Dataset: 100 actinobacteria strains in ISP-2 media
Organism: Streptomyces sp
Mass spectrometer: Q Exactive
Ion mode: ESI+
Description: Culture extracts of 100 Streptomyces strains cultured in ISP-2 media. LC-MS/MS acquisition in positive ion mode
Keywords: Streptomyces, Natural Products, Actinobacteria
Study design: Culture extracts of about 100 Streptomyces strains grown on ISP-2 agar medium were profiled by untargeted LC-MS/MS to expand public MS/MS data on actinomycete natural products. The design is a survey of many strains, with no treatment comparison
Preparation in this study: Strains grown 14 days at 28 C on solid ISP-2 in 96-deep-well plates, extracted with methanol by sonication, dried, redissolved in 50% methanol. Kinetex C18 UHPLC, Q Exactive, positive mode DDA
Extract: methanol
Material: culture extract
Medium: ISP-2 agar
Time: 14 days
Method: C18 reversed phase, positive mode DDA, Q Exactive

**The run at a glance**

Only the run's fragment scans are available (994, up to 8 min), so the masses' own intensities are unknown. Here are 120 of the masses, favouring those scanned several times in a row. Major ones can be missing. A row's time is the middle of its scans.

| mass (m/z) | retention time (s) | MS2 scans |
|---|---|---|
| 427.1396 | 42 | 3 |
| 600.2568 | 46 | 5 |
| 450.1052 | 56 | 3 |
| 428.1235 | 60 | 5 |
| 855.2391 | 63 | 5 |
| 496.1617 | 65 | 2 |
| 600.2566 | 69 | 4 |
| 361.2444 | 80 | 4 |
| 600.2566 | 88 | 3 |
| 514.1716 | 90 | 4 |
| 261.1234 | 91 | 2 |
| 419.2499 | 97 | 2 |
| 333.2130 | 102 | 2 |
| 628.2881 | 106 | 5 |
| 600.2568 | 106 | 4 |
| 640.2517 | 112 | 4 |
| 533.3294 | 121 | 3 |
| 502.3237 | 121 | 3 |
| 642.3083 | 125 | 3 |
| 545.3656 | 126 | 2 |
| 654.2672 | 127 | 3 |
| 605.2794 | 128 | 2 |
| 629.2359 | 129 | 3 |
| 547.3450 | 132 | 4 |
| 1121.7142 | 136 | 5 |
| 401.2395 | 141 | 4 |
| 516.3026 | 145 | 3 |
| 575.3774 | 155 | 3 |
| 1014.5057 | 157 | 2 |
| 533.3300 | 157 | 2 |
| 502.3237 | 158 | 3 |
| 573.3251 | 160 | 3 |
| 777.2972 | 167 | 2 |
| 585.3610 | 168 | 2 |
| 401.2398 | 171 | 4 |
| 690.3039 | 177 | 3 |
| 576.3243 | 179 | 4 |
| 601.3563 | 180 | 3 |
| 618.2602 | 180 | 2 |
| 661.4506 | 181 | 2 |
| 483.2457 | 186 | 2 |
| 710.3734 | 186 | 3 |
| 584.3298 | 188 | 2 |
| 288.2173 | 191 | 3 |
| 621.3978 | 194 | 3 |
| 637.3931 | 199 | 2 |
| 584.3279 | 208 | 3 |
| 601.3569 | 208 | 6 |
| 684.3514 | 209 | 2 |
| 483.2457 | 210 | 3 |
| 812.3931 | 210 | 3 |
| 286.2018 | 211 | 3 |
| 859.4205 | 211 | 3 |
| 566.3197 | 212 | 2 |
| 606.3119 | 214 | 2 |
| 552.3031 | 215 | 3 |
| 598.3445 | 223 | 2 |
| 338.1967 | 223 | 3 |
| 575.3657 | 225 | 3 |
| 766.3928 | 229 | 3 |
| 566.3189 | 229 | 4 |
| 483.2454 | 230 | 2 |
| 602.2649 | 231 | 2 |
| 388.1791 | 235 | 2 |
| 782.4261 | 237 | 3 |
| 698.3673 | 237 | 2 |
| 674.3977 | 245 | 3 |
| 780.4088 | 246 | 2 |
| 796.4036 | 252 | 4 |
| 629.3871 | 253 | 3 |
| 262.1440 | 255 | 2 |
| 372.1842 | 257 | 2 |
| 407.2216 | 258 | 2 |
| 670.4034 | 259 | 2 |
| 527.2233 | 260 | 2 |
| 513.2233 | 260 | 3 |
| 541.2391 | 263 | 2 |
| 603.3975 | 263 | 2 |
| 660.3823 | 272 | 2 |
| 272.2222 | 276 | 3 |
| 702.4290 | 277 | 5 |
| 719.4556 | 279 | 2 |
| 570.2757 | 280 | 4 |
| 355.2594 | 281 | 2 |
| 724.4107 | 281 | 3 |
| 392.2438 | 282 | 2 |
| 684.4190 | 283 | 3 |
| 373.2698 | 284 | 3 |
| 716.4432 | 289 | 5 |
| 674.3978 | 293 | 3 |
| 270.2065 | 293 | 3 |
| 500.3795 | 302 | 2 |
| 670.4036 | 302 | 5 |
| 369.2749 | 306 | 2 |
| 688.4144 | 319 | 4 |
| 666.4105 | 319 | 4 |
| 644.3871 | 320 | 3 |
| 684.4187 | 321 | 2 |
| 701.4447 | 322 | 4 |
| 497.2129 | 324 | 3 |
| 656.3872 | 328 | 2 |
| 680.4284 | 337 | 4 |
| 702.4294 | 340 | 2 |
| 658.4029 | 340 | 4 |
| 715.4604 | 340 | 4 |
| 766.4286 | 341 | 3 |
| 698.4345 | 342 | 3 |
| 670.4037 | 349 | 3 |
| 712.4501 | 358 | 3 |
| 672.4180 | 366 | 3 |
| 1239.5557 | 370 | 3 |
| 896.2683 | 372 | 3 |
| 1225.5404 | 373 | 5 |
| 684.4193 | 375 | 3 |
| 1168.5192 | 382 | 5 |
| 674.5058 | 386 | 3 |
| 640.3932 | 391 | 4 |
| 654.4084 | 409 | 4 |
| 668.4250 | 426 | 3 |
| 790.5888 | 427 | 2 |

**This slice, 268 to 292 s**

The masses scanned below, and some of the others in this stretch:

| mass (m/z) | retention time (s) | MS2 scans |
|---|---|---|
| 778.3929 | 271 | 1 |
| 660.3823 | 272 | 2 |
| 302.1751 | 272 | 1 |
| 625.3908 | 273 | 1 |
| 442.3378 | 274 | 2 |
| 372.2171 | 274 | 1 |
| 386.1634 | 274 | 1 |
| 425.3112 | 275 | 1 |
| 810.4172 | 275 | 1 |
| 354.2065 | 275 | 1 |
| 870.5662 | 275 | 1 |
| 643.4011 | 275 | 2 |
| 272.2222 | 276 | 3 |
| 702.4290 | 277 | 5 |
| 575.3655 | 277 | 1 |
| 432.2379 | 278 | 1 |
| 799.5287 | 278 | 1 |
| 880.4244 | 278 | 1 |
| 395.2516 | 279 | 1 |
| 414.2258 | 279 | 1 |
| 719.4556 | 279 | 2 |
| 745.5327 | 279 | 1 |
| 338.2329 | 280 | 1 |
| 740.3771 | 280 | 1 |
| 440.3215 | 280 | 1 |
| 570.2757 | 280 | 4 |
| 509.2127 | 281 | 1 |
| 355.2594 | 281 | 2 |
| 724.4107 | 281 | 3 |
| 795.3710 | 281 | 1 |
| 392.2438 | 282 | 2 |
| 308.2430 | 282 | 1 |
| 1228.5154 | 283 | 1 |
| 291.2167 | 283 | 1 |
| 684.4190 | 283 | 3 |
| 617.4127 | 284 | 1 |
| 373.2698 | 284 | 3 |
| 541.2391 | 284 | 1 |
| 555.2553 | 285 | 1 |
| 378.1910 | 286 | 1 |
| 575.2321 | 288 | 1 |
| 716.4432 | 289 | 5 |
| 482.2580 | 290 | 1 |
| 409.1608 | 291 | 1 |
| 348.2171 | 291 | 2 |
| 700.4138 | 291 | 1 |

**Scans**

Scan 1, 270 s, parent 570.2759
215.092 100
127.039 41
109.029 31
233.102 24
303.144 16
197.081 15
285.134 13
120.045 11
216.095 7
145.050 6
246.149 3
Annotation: C24H44NO14+; most likely C24H40O14 as [M+NH4]+. No structure assigned.
Annotated peaks: 109.029: C6H5O2+; 127.039: C6H7O3+; 145.050: C6H9O4+; 197.081: C10H13O4+; 215.092: C10H15O5+; 233.102: C10H17O6+; 285.134: C14H21O6+; 303.144: C14H23O7+

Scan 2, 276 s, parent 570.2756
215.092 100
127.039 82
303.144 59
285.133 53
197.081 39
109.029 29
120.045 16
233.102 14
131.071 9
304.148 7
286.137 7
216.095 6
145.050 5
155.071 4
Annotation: C24H44NO14+; most likely C24H40O14 as [M+NH4]+. No structure assigned.
Annotated peaks: 109.029: C6H5O2+; 127.039: C6H7O3+; 131.071: C6H11O3+; 145.050: C6H9O4+; 155.071: C8H11O3+; 197.081: C10H13O4+; 215.092: C10H15O5+; 233.102: C10H17O6+; 285.133: C14H21O6+; 303.144: C14H23O7+

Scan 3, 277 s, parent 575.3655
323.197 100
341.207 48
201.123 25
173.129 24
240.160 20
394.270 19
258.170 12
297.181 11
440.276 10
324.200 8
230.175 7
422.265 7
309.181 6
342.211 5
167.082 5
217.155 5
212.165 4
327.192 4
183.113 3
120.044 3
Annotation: C27H51N4O9+; most likely C27H50N4O9 as [M+H]+. No structure assigned.
Annotated peaks: 167.082: C8H11N2O2+; 173.129: C8H17N2O2+; 212.165: C12H22NO2+; 217.155: C10H21N2O3+; 230.175: C12H24NO3+; 240.160: C13H22NO3+; 258.170: C13H24NO4+; 297.181: C15H25N2O4+; 309.181: C16H25N2O4+; 323.197: C17H27N2O4+; 341.207: C17H29N2O5+; 394.270: C21H36N3O4+ (C6H15NO5 lost); 440.276: C22H38N3O6+ (C5H13NO3 lost)

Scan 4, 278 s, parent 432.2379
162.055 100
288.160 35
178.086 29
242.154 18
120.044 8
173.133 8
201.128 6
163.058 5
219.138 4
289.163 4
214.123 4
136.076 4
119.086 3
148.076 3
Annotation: C24H34NO6+; most likely C24H33NO6 as [M+H]+. No structure assigned. Class: Fatty Acyls.
Annotated peaks: 120.044: C7H6NO+; 136.076: C8H10NO+; 162.055: C9H8NO2+; 173.133: C13H17+; 178.086: C10H12NO2+; 214.123: C14H16NO+; 219.138: C14H19O2+; 242.154: C16H20NO+ (C8H14O5 lost); 288.160: C17H22NO3+ (C7H12O3 lost)
Possible structures for C24H33NO6 [M+H]+ (probability): CC(=O)Nc1ccc(C(=O)CC(O)C(C)CC(C)C(O)C(C)C=CC=CC(=O)O)cc1 (in silico) 0.15; something else 0.85

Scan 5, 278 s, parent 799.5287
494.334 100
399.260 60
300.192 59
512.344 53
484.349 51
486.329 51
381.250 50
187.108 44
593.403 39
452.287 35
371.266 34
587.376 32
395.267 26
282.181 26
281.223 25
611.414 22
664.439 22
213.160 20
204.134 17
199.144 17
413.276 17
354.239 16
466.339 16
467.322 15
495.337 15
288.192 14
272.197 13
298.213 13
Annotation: No formula scored well. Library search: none.

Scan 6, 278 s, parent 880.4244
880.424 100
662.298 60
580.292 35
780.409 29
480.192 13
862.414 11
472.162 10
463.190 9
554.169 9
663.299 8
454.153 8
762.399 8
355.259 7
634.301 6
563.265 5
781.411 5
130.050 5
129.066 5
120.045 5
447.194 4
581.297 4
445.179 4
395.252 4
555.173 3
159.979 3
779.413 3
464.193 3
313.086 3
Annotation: Precursor loses H2O to 862.414. By mass alone: 130.050 C5H8NO3+, 129.066 C5H9N2O2+. No formula scored well. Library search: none.

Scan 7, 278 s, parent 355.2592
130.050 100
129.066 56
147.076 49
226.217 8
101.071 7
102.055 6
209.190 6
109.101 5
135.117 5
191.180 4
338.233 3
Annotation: Composition C19H35N2O4+; not identified further. Class: Carboxylic acids and derivatives.
Annotated peaks: 101.071: C4H9N2O+; 102.055: C4H8NO2+; 109.101: C8H13+; 129.066: C5H9N2O2+; 130.050: C5H8NO3+; 135.117: C10H15+; 147.076: C5H11N2O3+; 209.190: C14H25O+ (C5H10N2O3 lost); 226.217: C14H28NO+ (C5H7NO3 lost)

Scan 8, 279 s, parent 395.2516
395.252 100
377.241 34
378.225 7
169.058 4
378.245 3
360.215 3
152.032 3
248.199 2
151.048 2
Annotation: C19H36N2NaO5+; most likely C19H36N2O5 as [M+Na]+. No structure assigned. Class: Carboxylic acids and derivatives.
Annotated peaks: 151.048: C5H8N2NaO2+; 152.032: C5H7NNaO3+; 169.058: C5H10N2NaO3+; 248.199: C14H27NNaO+ (C5H9NO4 lost); 377.241: C19H34N2NaO4+ (H2O lost); 378.225: C19H33NNaO5+ (NH3 lost); 395.252: C19H36N2NaO5+ (precursor)
Possible structures for C19H36N2O5 [M+Na]+ (probability): 3-hydroxytetradecanoyl glutamine, CCCCCCCCCCCC(O)CC(=O)NC(CCC(N)=O)C(=O)O (in silico) 0.12; something else 0.88

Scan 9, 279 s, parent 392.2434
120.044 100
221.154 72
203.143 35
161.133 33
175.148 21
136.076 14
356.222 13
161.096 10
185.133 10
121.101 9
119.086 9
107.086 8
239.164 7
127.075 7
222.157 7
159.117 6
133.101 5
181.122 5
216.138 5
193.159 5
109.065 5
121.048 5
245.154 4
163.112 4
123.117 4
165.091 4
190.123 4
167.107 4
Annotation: C22H34NO5+; most likely C22H33NO5 as [M+H]+. No structure assigned.
Annotated peaks: 107.086: C8H11+; 109.065: C7H9O+; 119.086: C9H11+; 120.044: C7H6NO+; 121.101: C9H13+; 127.075: C7H11O2+; 133.101: C10H13+; 136.076: C8H10NO+; 159.117: C12H15+; 161.096: C11H13O+; 161.133: C12H17+; 163.112: C11H15O+; 175.148: C13H19+; 181.122: C11H17O2+; 185.133: C14H17+; 193.159: C13H21O+ (C9H13NO4 lost); 203.143: C14H19O+ (C8H15NO4 lost); 216.138: C14H18NO+ (C8H16O4 lost); 221.154: C14H21O2+ (C8H13NO3 lost); 239.164: C14H23O3+ (C8H11NO2 lost); 245.154: C16H21O2+ (C6H13NO3 lost); 356.222: C22H30NO3+ (2 H2O lost)

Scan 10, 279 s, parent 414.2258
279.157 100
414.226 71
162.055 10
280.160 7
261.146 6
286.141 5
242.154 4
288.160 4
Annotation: Comes out with scan 9, and the two masses fit one molecule, C22H33NO5, as [M+H]+ there and [M+Na]+ here. That would make the ion C22H33NNaO5+.
Annotated peaks: 162.055: C9H8NO2+; 242.154: C16H20NO+ (C6H13NaO4 lost); 261.146: C14H22NaO3+ (C8H11NO2 lost); 279.157: C14H24NaO4+ (C8H9NO lost); 286.141: C15H21NNaO3+ (C7H12O2 lost); 288.160: C17H22NO3+ (C5H11NaO2 lost); 414.226: C22H33NNaO5+ (precursor)

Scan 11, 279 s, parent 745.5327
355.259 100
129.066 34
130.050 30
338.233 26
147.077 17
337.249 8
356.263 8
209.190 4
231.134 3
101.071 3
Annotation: Best ion formula, uncertain: C38H73N4O10+. This ion alone may not settle the call.
Annotated peaks: 129.066: C5H9N2O2+; 130.050: C5H8NO3+; 147.077: C5H11N2O3+; 209.190: C14H25O+; 337.249: C19H33N2O3+; 338.233: C19H32NO4+; 355.259: C19H35N2O4+

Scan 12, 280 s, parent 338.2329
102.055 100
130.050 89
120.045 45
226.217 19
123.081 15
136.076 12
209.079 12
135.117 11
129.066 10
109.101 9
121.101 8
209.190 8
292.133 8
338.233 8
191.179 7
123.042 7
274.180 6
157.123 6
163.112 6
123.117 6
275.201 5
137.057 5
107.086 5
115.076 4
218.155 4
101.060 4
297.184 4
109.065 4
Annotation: Composition C19H32NO4+; not identified further.
Annotated peaks: 101.060: C5H9O2+; 102.055: C4H8NO2+; 107.086: C8H11+; 109.101: C8H13+; 115.076: C6H11O2+; 120.045: C7H6NO+; 121.101: C9H13+; 123.081: C8H11O+; 123.117: C9H15+; 130.050: C5H8NO3+; 135.117: C10H15+; 136.076: C8H10NO+; 157.123: C9H17O2+ (C10H15NO2 lost); 163.112: C11H15O+ (C8H17NO3 lost); 191.179: C14H23+ (C5H9NO4 lost); 209.190: C14H25O+ (C5H7NO3 lost); 218.155: C14H20NO+ (C5H12O3 lost); 226.217: C14H28NO+ (C5H4O3 lost); 274.180: C17H24NO2+; 275.201: C18H27O2+ (CH5NO2 lost); 338.233: C19H32NO4+ (precursor)

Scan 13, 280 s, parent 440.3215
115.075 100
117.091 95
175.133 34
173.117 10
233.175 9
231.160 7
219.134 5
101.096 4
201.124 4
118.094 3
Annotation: Candidate ion formulas, none certain: C21H46NO8+, score 0.55. Top candidate: [M+NH4]+ of C21H42O8. Under C21H46NO8+: assigned ions: 233.175 C12H25O4+, 231.160 C12H23O4+, 175.133 C9H19O3+, 173.117 C9H17O3+, 117.091 C6H13O2+, 115.075 C6H11O2+. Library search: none.

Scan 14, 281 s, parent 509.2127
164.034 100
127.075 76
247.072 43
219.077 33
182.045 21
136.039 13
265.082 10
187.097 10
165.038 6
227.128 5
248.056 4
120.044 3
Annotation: Composition C24H33N2O10+; not identified further.
Annotated peaks: 127.075: C7H11O2+; 136.039: C7H6NO2+; 164.034: C8H6NO3+; 182.045: C8H8NO4+; 187.097: C9H15O4+; 219.077: C11H11N2O3+; 227.128: C12H19O4+; 247.072: C12H11N2O4+; 265.082: C12H13N2O5+

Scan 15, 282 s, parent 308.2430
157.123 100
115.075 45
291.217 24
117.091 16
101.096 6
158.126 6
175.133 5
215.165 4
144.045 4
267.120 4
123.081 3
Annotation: C15H34NO5+; most likely C15H30O5 as [M+NH4]+. No structure assigned.
Annotated peaks: 101.096: C6H13O+; 115.075: C6H11O2+; 117.091: C6H13O2+ (C9H21NO3 lost); 157.123: C9H17O2+; 175.133: C9H19O3+ (C6H15NO2 lost); 215.165: C12H23O3+; 291.217: C15H31O5+ (NH3 lost)

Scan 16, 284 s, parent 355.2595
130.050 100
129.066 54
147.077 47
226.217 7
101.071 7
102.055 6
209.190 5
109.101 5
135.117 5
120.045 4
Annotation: C19H35N2O4+; most likely C19H34N2O4 as [M+H]+. No structure assigned.
Annotated peaks: 101.071: C4H9N2O+; 102.055: C4H8NO2+; 109.101: C8H13+; 120.045: C7H6NO+; 129.066: C5H9N2O2+; 130.050: C5H8NO3+; 135.117: C10H15+; 147.077: C5H11N2O3+; 209.190: C14H25O+ (C5H10N2O3 lost); 226.217: C14H28NO+ (C5H7NO3 lost)

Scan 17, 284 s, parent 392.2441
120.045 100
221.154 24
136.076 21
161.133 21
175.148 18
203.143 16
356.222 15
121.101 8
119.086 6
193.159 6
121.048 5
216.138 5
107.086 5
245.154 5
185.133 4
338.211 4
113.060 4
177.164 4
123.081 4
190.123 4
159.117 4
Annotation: C22H34NO5+; most likely C22H33NO5 as [M+H]+. No structure assigned.
Annotated peaks: 107.086: C8H11+; 113.060: C6H9O2+; 119.086: C9H11+; 120.045: C7H6NO+; 121.101: C9H13+; 136.076: C8H10NO+; 161.133: C12H17+; 175.148: C13H19+; 185.133: C14H17+; 193.159: C13H21O+ (C9H13NO4 lost); 203.143: C14H19O+ (C8H15NO4 lost); 216.138: C14H18NO+ (C8H16O4 lost); 221.154: C14H21O2+ (C8H13NO3 lost); 245.154: C16H21O2+ (C6H13NO3 lost); 338.211: C22H28NO2+ (3 H2O lost); 356.222: C22H30NO3+ (2 H2O lost)

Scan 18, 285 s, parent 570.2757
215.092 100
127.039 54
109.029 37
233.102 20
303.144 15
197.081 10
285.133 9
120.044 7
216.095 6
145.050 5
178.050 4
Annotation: C24H44NO14+; most likely C24H40O14 as [M+NH4]+. No structure assigned.
Annotated peaks: 109.029: C6H5O2+; 127.039: C6H7O3+; 145.050: C6H9O4+; 197.081: C10H13O4+; 215.092: C10H15O5+; 233.102: C10H17O6+; 285.133: C14H21O6+; 303.144: C14H23O7+

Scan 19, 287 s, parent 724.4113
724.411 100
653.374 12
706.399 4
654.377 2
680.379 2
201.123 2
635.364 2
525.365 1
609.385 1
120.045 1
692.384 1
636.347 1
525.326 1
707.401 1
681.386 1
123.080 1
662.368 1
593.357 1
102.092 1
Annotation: Precursor loses H2O to 706.399, CH4O to 692.384. By mass alone: 123.080 C8H11O+. No formula scored well. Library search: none.

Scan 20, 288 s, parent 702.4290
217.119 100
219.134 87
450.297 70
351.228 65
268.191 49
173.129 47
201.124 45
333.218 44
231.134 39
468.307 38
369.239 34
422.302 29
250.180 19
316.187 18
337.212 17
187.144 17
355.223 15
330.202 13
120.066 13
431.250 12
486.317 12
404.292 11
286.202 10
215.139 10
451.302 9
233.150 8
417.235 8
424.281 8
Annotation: Candidate ion formulas, none certain: C33H60N5O11+, score 0.67. Top candidate: [M+H]+ of C33H59N5O11. Under C33H60N5O11+: fragment formulas: 486.317 C24H44N3O7+, 468.307 C24H42N3O6+, 450.297 C24H40N3O5+, 431.250 C19H35N4O7+, 424.281 C22H38N3O5+, 422.302 C23H40N3O4+, 417.235 C18H33N4O7+, 404.292 C23H38N3O3+, 369.239 C19H33N2O5+, 355.223 C18H31N2O5+, 351.228 C19H31N2O4+, 337.212 C18H29N2O4+, 333.218 C19H29N2O3+, 330.202 C15H28N3O5+, 316.187 C14H26N3O5+, 268.191 C15H26NO3+, 250.180 C15H24NO2+, 233.150 C10H21N2O4+, 231.134 C10H19N2O4+, 219.134 C9H19N2O4+, 217.119 C9H17N2O4+, 215.139 C10H19N2O3+, 187.144 C9H19N2O2+, 173.129 C8H17N2O2+, 120.066 C4H10NO3+. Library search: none.

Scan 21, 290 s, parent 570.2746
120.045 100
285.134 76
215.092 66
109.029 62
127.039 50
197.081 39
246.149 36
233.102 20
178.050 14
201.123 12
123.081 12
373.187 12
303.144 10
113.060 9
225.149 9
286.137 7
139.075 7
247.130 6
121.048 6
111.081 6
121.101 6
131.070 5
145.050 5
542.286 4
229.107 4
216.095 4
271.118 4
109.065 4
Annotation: Composition C24H44NO14+; not identified further.
Annotated peaks: 109.029: C6H5O2+; 111.081: C7H11O+; 113.060: C6H9O2+; 121.101: C9H13+; 123.081: C8H11O+; 127.039: C6H7O3+; 131.070: C6H11O3+; 139.075: C8H11O2+; 145.050: C6H9O4+; 178.050: C9H8NO3+; 197.081: C10H13O4+; 215.092: C10H15O5+; 225.149: C13H21O3+; 229.107: C11H17O5+; 233.102: C10H17O6+; 246.149: C15H20NO2+; 285.134: C14H21O6+; 303.144: C14H23O7+; 373.187: C18H29O8+ (C6H15NO6 lost)

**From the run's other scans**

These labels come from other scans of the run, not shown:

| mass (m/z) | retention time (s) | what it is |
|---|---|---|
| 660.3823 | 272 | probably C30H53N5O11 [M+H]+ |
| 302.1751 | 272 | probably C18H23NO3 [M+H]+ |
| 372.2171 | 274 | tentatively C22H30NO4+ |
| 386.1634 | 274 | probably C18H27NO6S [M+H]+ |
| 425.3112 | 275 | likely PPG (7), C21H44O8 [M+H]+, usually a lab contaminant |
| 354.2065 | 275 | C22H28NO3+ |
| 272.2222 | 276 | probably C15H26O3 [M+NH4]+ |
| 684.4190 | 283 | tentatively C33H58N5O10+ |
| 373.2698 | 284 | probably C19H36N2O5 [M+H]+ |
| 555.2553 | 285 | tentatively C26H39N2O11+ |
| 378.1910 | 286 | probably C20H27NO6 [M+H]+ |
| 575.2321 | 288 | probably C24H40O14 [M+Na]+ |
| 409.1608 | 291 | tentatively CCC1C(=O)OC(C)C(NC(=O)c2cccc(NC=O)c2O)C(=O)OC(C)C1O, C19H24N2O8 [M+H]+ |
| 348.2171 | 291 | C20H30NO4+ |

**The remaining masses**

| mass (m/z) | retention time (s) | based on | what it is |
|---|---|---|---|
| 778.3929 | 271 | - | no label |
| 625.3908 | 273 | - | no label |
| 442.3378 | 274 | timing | probably [M+NH4]+ of the molecule that gives 425.3112 (likely PPG (7)), usually a lab contaminant |
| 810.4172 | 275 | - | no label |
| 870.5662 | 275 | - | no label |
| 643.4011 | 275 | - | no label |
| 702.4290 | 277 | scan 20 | no label |
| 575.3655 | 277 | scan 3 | probably C27H50N4O9 [M+H]+ |
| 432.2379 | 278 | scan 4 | probably C24H33NO6 [M+H]+ |
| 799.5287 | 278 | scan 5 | no label |
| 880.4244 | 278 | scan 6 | no label |
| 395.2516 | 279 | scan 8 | probably C19H36N2O5 [M+Na]+ |
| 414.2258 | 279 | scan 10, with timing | probably [M+Na]+ of the molecule that gives 392.2438 (C22H33NO5) |
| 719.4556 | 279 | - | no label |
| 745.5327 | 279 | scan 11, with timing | probably [2M+H]+ of the molecule that gives 373.2698 (C19H36N2O5) |
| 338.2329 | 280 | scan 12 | C19H32NO4+ |
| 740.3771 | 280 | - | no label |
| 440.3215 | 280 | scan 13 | no label |
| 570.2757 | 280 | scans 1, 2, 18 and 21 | probably C24H40O14 [M+NH4]+ |
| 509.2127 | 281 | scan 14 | C24H33N2O10+ |
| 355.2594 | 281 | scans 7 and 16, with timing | probably [M+H-H2O]+ of the molecule that gives 373.2698 (C19H36N2O5) |
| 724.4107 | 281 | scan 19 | no label |
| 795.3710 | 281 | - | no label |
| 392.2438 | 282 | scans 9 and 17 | probably C22H33NO5 [M+H]+ |
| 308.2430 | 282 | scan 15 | probably C15H30O5 [M+NH4]+ |
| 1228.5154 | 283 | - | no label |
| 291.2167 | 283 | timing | probably [M+H]+ of the molecule that gives 308.2430 (C15H30O5) |
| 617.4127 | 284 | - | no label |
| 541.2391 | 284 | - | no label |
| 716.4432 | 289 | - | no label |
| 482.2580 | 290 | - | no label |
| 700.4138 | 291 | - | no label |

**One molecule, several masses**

- At 275 s, 2 masses probably come from one molecule, likely PPG (7) (C21H44O8), usually a lab contaminant: 425.3112 [M+H]+ and 442.3378 [M+NH4]+.
- At 282 s, 2 masses probably come from one molecule, C22H33NO5: 392.2438 [M+H]+ and 414.2258 [M+Na]+.
- At 282 s, 2 masses probably come from one molecule, C15H30O5: 308.2430 [M+NH4]+ and 291.2167 [M+H]+.
- At 284 s, 3 masses probably come from one molecule, C19H36N2O5: 373.2698 [M+H]+, 355.2594 [M+H-H2O]+ and 745.5327 [2M+H]+.